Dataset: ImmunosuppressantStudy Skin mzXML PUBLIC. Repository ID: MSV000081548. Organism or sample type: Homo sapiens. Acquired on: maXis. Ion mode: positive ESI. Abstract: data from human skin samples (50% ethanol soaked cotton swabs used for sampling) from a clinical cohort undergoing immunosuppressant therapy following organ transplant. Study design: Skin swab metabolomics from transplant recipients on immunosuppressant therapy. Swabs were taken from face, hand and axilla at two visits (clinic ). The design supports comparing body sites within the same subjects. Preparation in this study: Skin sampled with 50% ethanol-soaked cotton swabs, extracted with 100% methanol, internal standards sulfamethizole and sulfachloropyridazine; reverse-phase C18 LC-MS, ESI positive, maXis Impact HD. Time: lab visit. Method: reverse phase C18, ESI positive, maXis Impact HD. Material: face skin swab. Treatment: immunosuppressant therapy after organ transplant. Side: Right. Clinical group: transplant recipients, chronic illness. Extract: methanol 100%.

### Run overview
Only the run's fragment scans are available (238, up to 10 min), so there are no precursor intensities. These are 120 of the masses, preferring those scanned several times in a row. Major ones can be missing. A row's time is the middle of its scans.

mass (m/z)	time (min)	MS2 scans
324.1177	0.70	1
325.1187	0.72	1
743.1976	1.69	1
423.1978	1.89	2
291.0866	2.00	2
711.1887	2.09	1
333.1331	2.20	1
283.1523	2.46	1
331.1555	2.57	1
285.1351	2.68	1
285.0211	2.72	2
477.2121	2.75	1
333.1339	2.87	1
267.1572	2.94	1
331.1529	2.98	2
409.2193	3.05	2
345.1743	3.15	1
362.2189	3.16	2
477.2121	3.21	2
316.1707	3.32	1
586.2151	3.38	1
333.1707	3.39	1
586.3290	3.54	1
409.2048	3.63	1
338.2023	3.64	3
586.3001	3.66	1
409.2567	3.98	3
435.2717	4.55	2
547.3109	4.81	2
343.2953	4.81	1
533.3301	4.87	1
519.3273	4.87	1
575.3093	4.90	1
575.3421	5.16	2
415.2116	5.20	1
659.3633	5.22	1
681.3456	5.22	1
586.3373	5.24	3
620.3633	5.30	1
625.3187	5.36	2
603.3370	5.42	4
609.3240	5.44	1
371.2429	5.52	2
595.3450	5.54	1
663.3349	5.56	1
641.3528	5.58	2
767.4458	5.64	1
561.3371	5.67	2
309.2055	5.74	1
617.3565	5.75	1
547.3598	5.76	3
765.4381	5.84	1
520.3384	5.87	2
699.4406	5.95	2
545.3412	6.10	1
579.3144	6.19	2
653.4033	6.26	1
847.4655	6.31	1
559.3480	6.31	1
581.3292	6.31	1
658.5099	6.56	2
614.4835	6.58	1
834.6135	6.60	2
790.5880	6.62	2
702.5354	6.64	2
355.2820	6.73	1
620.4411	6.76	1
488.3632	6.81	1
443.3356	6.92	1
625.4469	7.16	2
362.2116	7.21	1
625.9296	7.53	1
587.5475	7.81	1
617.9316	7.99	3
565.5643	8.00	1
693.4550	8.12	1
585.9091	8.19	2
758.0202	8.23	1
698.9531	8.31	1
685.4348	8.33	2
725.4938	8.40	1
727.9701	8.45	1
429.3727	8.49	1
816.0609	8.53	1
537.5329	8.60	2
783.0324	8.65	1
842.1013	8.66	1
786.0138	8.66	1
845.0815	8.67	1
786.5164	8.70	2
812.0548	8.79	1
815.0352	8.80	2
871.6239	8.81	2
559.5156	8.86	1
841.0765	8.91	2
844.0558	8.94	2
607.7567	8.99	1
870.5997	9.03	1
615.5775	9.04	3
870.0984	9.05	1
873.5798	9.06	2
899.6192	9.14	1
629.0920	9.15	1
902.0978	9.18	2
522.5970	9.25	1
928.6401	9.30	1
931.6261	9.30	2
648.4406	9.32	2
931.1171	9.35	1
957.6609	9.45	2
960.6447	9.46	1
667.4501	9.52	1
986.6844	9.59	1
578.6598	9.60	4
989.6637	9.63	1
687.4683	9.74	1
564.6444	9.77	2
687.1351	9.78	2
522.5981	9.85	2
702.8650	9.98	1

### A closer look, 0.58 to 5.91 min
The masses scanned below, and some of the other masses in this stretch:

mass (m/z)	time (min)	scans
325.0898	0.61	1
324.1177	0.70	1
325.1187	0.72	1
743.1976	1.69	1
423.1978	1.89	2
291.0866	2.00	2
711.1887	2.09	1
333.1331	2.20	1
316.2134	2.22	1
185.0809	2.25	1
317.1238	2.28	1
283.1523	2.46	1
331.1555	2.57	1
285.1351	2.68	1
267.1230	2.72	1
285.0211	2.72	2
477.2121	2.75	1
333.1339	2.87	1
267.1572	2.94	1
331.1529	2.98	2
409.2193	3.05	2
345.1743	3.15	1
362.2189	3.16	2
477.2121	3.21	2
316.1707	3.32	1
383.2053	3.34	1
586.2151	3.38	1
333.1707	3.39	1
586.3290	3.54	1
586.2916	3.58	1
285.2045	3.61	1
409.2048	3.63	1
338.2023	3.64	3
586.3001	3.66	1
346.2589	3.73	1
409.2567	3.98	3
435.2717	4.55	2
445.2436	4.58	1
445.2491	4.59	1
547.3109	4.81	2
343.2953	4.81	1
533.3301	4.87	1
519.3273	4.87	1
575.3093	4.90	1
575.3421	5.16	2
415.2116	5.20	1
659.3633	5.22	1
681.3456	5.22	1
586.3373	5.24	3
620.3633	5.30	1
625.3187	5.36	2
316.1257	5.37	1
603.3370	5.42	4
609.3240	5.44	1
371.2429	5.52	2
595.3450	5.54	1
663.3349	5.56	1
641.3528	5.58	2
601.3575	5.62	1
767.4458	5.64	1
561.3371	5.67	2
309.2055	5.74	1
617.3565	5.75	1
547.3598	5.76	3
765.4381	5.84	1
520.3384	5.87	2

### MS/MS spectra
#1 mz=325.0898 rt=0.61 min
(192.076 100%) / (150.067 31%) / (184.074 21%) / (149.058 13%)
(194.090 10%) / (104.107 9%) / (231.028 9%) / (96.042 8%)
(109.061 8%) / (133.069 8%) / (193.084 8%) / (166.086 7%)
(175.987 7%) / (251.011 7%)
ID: Precursor loses C6H8O6 to 149.058. By mass alone: 104.107 C5H14NO+. No formula scored well. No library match.

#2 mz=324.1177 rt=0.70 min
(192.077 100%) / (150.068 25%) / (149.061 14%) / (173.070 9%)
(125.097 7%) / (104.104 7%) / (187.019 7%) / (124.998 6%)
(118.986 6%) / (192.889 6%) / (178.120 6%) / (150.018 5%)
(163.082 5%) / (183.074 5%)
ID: C14H18N3O6+; most likely C14H17N3O6 as [M+H]+. No structure assigned. This scan alone may not settle the call.
Annotated peaks:
- 124.998 = C4HN2O3+
- 125.097 = C8H13O+
- 150.018 = C7H4NO3+
- 150.068 = C9H10O2+•
- 192.077 = C9H10N3O2+

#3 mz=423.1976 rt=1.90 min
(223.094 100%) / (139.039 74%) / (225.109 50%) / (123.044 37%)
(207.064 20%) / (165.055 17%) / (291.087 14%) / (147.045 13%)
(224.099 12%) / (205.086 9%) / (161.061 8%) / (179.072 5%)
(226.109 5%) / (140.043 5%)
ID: The ion is C20H32NaO8+.
Annotated peaks:
- 123.044 = C7H7O2+
- 139.039 = C7H7O3+
- 147.045 = C9H7O2+
- 165.055 = C9H9O3+
- 205.086 = C12H13O3+
- 207.064 = C9H12NaO4+
- 223.094 = C10H16NaO4+
- 225.109 = C10H18NaO4+

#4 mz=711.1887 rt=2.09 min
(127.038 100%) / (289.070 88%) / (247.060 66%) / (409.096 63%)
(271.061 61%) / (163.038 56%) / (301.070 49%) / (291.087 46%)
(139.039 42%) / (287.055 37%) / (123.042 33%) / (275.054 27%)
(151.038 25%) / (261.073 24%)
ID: C35H35O16+; most likely C35H34O16 as [M+H]+. No structure assigned.
Possible structures for C35H34O16 [M+H]+ (probability):
- Oc1cc(O)c2c(c1)OC(c1ccc(O)c(O)c1)C(OC1OCC(O)C(O)C1O)C2c1c(O)cc(O)c2c1OC(c1ccc(O)c(O)c1)C(O)C2 (in silico) 0.16
- Oc1cc(O)c2c(c1)OC(c1ccc(O)c(O)c1)C(O)C2c1c(OC2OCC(O)C(O)C2O)cc(O)c2c1OC(c1ccc(O)c(O)c1)C(O)C2 0.06
- not listed 0.78
Annotated peaks:
- 127.038 = C6H7O3+
- 139.039 = C7H7O3+
- 151.038 = C8H7O3+
- 163.038 = C9H7O3+
- 247.060 = C13H11O5+
- 271.061 = C15H11O5+
- 275.054 = C14H11O6+
- 287.055 = C15H11O6+
- 289.070 = C15H13O6+
- 291.087 = C15H15O6+
- 301.070 = C16H13O6+
- 409.096 = C15H21O13+

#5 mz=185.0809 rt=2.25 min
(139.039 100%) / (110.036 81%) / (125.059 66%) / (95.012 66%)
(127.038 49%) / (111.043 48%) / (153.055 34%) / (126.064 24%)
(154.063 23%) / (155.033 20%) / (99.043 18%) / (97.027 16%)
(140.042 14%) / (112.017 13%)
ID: The ion is C9H13O4+.
Annotated peaks:
- 95.012 = C5H3O2+ (C4H10O2 lost)
- 99.043 = C5H7O2+ (C4H6O2 lost)
- 110.036 = C6H6O2+•
- 125.059 = C7H9O2+ (C2H4O2 lost)
- 127.038 = C6H7O3+ (C3H6O lost)
- 139.039 = C7H7O3+ (C2H6O lost)
- 153.055 = C8H9O3+ (CH4O lost)
- 154.063 = C8H10O3+•
- 155.033 = C7H7O4+ (C2H6 lost)

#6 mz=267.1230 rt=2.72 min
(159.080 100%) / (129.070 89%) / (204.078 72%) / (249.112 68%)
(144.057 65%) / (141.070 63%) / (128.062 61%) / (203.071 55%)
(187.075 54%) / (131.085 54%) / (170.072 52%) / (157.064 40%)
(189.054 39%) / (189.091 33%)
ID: C14H19O5+; most likely C14H18O5 as [M+H]+. No structure assigned.
Annotated peaks:
- 128.062 = C10H8+•
- 129.070 = C10H9+
- 131.085 = C10H11+
- 141.070 = C11H9+
- 144.057 = C10H8O+•
- 157.064 = C11H9O+
- 159.080 = C11H11O+
- 170.072 = C12H10O+•
- 187.075 = C12H11O2+
- 189.054 = C11H9O3+
- 189.091 = C12H13O2+ (C2H6O3 lost)
- 203.071 = C12H11O3+
- 204.078 = C12H12O3+•
- 249.112 = C14H17O4+ (H2O lost)

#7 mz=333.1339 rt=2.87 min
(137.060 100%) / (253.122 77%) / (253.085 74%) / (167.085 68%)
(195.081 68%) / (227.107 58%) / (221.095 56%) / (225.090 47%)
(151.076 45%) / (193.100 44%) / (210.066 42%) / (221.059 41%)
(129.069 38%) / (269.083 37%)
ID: C18H21O6+; most likely C18H20O6 as [M+H]+. No structure assigned.
Possible structures for C18H20O6 [M+H]+ (probability):
- COc1cc(C2OCc3cc(O)c(OC)cc3C2CO)ccc1O 0.30
- COc1cc(C2COCOC2c2ccc(O)c(OC)c2)ccc1O 0.29
- COc1cc(C2Oc3cc(OC)c(OC)cc3C2CO)ccc1O 0.07
- not listed 0.34
Annotated peaks:
- 129.069 = C10H9+
- 137.060 = C8H9O2+
- 151.076 = C9H11O2+
- 167.085 = C13H11+
- 195.081 = C14H11O+
- 221.059 = C15H9O2+
- 221.095 = C16H13O+
- 225.090 = C15H13O2+
- 227.107 = C15H15O2+
- 253.085 = C16H13O3+
- 253.122 = C17H17O2+ (CH4O4 lost)
- 269.083 = C16H13O4+

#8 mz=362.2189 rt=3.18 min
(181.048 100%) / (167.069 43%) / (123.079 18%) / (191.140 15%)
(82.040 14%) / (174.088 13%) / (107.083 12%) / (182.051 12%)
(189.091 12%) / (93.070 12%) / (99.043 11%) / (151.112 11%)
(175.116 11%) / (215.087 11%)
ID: By mass alone: 151.112 C10H15O+, 93.070 C7H9+. No formula scored well. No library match.

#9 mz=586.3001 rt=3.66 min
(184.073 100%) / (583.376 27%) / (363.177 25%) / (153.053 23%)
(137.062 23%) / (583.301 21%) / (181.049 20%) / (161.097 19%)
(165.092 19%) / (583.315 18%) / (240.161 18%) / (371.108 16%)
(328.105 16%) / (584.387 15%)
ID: No formula scored well. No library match.

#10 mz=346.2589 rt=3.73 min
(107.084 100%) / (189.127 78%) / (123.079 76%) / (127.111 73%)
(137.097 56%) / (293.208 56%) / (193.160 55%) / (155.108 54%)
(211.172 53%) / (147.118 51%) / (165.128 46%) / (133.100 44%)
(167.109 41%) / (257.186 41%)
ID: Tentative composition C18H36NO5+. This scan alone may not settle the call.

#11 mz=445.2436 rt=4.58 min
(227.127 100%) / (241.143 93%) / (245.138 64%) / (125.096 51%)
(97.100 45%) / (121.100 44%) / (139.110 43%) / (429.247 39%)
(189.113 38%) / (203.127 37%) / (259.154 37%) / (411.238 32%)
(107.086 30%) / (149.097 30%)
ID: By mass alone: 149.097 C10H13O+, 121.100 C9H13+, 107.086 C8H11+, 97.100 C7H13+. No formula scored well. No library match.

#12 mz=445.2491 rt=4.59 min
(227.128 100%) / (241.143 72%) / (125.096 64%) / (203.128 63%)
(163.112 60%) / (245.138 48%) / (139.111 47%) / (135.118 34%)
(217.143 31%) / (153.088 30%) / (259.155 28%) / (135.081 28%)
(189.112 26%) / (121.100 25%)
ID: By mass alone: 135.118 C10H15+, 135.081 C9H11O+. No formula scored well. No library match.

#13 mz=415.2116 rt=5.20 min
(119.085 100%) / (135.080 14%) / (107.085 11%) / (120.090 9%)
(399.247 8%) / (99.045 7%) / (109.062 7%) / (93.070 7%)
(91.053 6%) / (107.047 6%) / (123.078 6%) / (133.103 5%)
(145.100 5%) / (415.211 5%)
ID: C24H31O6+; most likely C24H30O6 as [M+H]+. No structure assigned.
Annotated peaks:
- 91.053 = C7H7+
- 93.070 = C7H9+
- 107.085 = C8H11+
- 119.085 = C9H11+
- 135.080 = C9H11O+
- 415.211 = precursor

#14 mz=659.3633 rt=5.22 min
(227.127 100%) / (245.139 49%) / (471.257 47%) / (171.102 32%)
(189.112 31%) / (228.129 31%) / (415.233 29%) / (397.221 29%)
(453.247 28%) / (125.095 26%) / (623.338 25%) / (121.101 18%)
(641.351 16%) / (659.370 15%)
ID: Precursor loses H2O to 641.351. By mass alone: 171.102 C9H15O3+, 121.101 C9H13+. No formula scored well. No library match.

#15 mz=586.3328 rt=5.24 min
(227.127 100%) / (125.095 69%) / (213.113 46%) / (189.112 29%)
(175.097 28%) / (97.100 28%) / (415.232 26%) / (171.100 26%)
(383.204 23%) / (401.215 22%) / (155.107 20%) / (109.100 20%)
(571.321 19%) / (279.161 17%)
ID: By mass alone: 155.107 C9H15O2+, 97.100 C7H13+. No formula scored well. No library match.

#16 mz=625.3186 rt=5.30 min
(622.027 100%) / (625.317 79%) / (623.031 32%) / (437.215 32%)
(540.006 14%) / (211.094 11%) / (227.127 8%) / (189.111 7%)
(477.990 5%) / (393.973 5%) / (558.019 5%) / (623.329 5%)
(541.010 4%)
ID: The ion is C30H50NaO12+. Some main peaks are unassigned, so the spectrum may be mixed.

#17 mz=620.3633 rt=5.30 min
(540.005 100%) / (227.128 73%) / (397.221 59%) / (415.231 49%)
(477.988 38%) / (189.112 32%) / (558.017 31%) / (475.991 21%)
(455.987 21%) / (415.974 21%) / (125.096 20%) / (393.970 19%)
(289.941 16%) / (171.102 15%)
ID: The ion is C30H54NO12+. Some main peaks are unassigned, so the spectrum may be mixed.

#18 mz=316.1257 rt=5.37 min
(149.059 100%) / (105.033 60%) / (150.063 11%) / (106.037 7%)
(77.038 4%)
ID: Tentatively Diethylene glycol dibenzoate, O=C(OCCOCCOC(=O)c1ccccc1)c1ccccc1 (C18H18O5, [M+H]+). The selected precursor is its M+1 isotope peak.

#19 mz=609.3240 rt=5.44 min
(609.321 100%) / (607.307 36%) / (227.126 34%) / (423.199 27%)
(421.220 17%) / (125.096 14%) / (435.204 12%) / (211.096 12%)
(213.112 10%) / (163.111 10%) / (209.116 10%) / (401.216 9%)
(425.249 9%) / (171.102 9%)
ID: By mass alone: 171.102 C9H15O3+. No formula scored well. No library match.

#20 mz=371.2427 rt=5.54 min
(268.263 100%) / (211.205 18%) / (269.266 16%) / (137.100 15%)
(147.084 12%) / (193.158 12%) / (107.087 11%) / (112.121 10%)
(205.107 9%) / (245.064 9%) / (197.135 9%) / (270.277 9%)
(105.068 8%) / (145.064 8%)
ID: Tentative composition C20H35O6+. Some main peaks are unassigned, so the spectrum may be mixed.

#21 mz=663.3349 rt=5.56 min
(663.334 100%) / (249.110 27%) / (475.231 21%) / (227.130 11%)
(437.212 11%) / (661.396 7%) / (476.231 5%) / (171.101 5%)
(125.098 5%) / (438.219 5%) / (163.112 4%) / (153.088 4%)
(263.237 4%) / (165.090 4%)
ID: C33H52NaO12+; most likely C33H52O12 as [M+Na]+. No structure assigned. Another ion of the same compound would help confirm this.
Annotated peaks:
- 153.088 = C7H14NaO2+
- 163.112 = C11H15O+
- 171.101 = C9H15O3+
- 249.110 = C12H18NaO4+
- 263.237 = C18H31O+
- 437.212 = C21H34NaO8+
- 663.334 = precursor

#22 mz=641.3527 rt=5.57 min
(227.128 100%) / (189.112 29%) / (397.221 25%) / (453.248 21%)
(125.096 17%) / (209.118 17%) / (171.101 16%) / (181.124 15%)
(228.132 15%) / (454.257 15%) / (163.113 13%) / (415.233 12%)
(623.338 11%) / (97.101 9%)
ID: Elutes with scan 21, and together they fit one molecule, C33H52O12, as [M+Na]+ there and [M+H]+ here. The ion is then C33H53O12+.
Annotated peaks:
- 97.101 = C7H13+
- 125.096 = C8H13O+
- 163.113 = C11H15O+
- 171.101 = C9H15O3+
- 189.112 = C9H17O4+
- 209.118 = C12H17O3+
- 227.128 = C12H19O4+
- 397.221 = C21H33O7+
- 415.233 = C21H35O8+
- 453.248 = C24H37O8+
- 454.257 = C24H38O8+•

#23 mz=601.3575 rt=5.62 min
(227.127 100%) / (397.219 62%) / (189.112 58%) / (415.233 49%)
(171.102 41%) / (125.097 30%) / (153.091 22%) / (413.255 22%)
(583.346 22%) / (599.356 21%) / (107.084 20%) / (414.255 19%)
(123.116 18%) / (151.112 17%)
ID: Tentative composition C31H53O11+.
Annotated peaks:
- 123.116 = C9H15+
- 125.097 = C8H13O+
- 151.112 = C10H15O+
- 153.091 = C9H13O2+
- 171.102 = C9H15O3+
- 189.112 = C9H17O4+
- 227.127 = C12H19O4+
- 413.255 = C22H37O7+
- 415.233 = C21H35O8+
- 583.346 = C31H51O10+ (H2O lost)

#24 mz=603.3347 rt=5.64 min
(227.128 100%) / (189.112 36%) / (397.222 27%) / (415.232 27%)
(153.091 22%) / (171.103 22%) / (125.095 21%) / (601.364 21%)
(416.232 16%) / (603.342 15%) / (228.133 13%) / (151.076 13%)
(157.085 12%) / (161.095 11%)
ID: Tentative composition C30H51O12+. This scan alone may not settle the call.
Annotated peaks:
- 125.095 = C8H13O+
- 151.076 = C9H11O2+
- 153.091 = C9H13O2+
- 157.085 = C8H13O3+
- 161.095 = C11H13O+
- 189.112 = C9H17O4+
- 227.128 = C12H19O4+
- 397.222 = C21H33O7+
- 415.232 = C21H35O8+
- 603.342 = precursor

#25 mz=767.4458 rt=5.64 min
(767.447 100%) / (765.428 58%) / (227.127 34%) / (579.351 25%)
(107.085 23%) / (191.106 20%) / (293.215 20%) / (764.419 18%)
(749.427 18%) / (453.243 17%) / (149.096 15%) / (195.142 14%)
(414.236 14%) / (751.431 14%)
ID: No formula scored well. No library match.

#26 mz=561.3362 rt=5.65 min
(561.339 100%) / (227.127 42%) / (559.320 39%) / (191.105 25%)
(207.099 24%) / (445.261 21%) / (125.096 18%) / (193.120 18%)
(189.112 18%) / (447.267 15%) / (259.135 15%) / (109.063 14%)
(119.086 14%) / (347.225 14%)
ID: By mass alone: 119.086 C9H11+. No formula scored well. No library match.

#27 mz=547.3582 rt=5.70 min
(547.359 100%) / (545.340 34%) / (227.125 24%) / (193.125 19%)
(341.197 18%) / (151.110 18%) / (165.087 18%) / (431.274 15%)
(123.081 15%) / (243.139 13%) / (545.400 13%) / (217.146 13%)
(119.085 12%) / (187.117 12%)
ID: By mass alone: 123.081 C8H11O+, 119.085 C9H11+. No formula scored well. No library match.

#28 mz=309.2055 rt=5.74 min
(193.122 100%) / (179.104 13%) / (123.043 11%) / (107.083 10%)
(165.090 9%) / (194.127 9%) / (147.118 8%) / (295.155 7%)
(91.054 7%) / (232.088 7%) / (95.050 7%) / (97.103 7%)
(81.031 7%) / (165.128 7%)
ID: The ion is C18H29O4+.
Possible structures for C18H28O4 [M+H]+ (probability):
- CCC(C)(C)C(=O)OC12CC3(C)CC(CC(C)(C3)C1)OC2=O 0.06
- CCC(C)(C)C(=O)OC12CC3CC(C)(CC(C)(C1)OC3=O)C2 0.05
- CCC(C)(C)C(=O)OC12CC3(C)CC(CC(C)(C3)C1)C(=O)O2 0.03
- not listed 0.86
Annotated peaks:
- 91.054 = C7H7+
- 95.050 = C6H7O+
- 123.043 = C7H7O2+
- 147.118 = C11H15+
- 165.128 = C11H17O+
- 193.122 = C12H17O2+

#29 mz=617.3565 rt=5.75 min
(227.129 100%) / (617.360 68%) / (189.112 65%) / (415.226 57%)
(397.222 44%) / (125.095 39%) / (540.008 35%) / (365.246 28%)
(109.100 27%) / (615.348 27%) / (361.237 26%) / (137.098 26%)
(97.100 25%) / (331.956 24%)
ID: By mass alone: 97.100 C7H13+. No formula scored well. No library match.

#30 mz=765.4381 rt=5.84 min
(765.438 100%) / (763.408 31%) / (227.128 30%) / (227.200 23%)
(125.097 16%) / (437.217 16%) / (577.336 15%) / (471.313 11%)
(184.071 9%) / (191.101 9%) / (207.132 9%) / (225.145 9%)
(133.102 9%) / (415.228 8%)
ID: By mass alone: 133.102 C10H13+. No formula scored well. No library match.

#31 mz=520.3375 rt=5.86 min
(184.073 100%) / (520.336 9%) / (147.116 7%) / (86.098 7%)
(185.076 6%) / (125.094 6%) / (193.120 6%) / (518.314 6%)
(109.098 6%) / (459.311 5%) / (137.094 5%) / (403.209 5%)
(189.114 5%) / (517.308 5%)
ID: C26H51NO7P+; most likely C26H50NO7P as [M+H]+. No structure assigned. This scan alone may not settle the call.
Annotated peaks:
- 147.116 = C11H15+
- 184.073 = C5H15NO4P+
- 520.336 = precursor

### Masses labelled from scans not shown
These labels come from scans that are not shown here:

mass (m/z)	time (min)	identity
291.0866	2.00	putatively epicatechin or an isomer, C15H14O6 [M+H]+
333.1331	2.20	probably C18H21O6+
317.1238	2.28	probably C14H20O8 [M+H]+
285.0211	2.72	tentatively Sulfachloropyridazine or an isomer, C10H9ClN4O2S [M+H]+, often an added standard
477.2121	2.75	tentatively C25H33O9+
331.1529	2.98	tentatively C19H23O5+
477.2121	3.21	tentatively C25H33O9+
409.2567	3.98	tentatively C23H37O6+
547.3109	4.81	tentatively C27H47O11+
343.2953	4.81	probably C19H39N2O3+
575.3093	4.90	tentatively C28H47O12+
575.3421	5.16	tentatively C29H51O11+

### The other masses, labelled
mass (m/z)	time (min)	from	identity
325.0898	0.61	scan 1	unassigned
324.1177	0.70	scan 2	probably C14H17N3O6 [M+H]+
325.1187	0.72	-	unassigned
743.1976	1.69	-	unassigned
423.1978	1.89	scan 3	C20H32NaO8+
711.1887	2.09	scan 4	probably C35H34O16 [M+H]+
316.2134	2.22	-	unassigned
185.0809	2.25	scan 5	C9H13O4+
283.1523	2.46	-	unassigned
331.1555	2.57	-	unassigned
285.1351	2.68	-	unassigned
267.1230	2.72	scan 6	probably C14H18O5 [M+H]+
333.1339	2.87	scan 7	probably C18H20O6 [M+H]+
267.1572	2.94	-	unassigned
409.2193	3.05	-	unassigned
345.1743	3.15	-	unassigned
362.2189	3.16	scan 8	unassigned
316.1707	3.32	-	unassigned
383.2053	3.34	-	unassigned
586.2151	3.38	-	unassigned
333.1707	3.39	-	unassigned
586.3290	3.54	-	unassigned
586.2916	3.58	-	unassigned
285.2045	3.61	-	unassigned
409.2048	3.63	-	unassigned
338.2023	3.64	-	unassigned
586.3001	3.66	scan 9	unassigned
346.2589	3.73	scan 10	tentatively C18H36NO5+
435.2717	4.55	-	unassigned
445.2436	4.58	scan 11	unassigned
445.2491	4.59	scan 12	unassigned
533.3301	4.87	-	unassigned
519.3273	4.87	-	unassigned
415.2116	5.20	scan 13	probably C24H30O6 [M+H]+
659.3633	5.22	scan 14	unassigned
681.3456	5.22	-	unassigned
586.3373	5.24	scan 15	unassigned
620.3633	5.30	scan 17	probably C30H54NO12+ (the spectrum may be mixed)
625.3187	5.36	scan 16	probably C30H50NaO12+ (the spectrum may be mixed)
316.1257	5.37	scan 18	perhaps an isotope peak of C18H19O5+
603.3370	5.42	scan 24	tentatively C30H51O12+
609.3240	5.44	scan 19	unassigned
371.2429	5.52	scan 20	tentatively C20H35O6+ (the spectrum may be mixed)
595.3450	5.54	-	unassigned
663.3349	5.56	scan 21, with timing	probably [M+Na]+ of the molecule that gives 641.3528 (C33H52O12)
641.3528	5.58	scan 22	probably C33H52O12 [M+H]+
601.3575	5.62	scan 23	tentatively C31H53O11+
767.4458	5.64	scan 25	unassigned
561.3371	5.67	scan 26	unassigned
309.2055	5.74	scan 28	C18H29O4+
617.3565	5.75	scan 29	unassigned
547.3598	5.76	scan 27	unassigned
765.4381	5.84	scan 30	unassigned
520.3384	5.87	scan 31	probably C26H50NO7P [M+H]+

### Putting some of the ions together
- At 5.58 min, 2 masses probably come from one molecule, C33H52O12: 641.3528 [M+H]+ and 663.3349 [M+Na]+.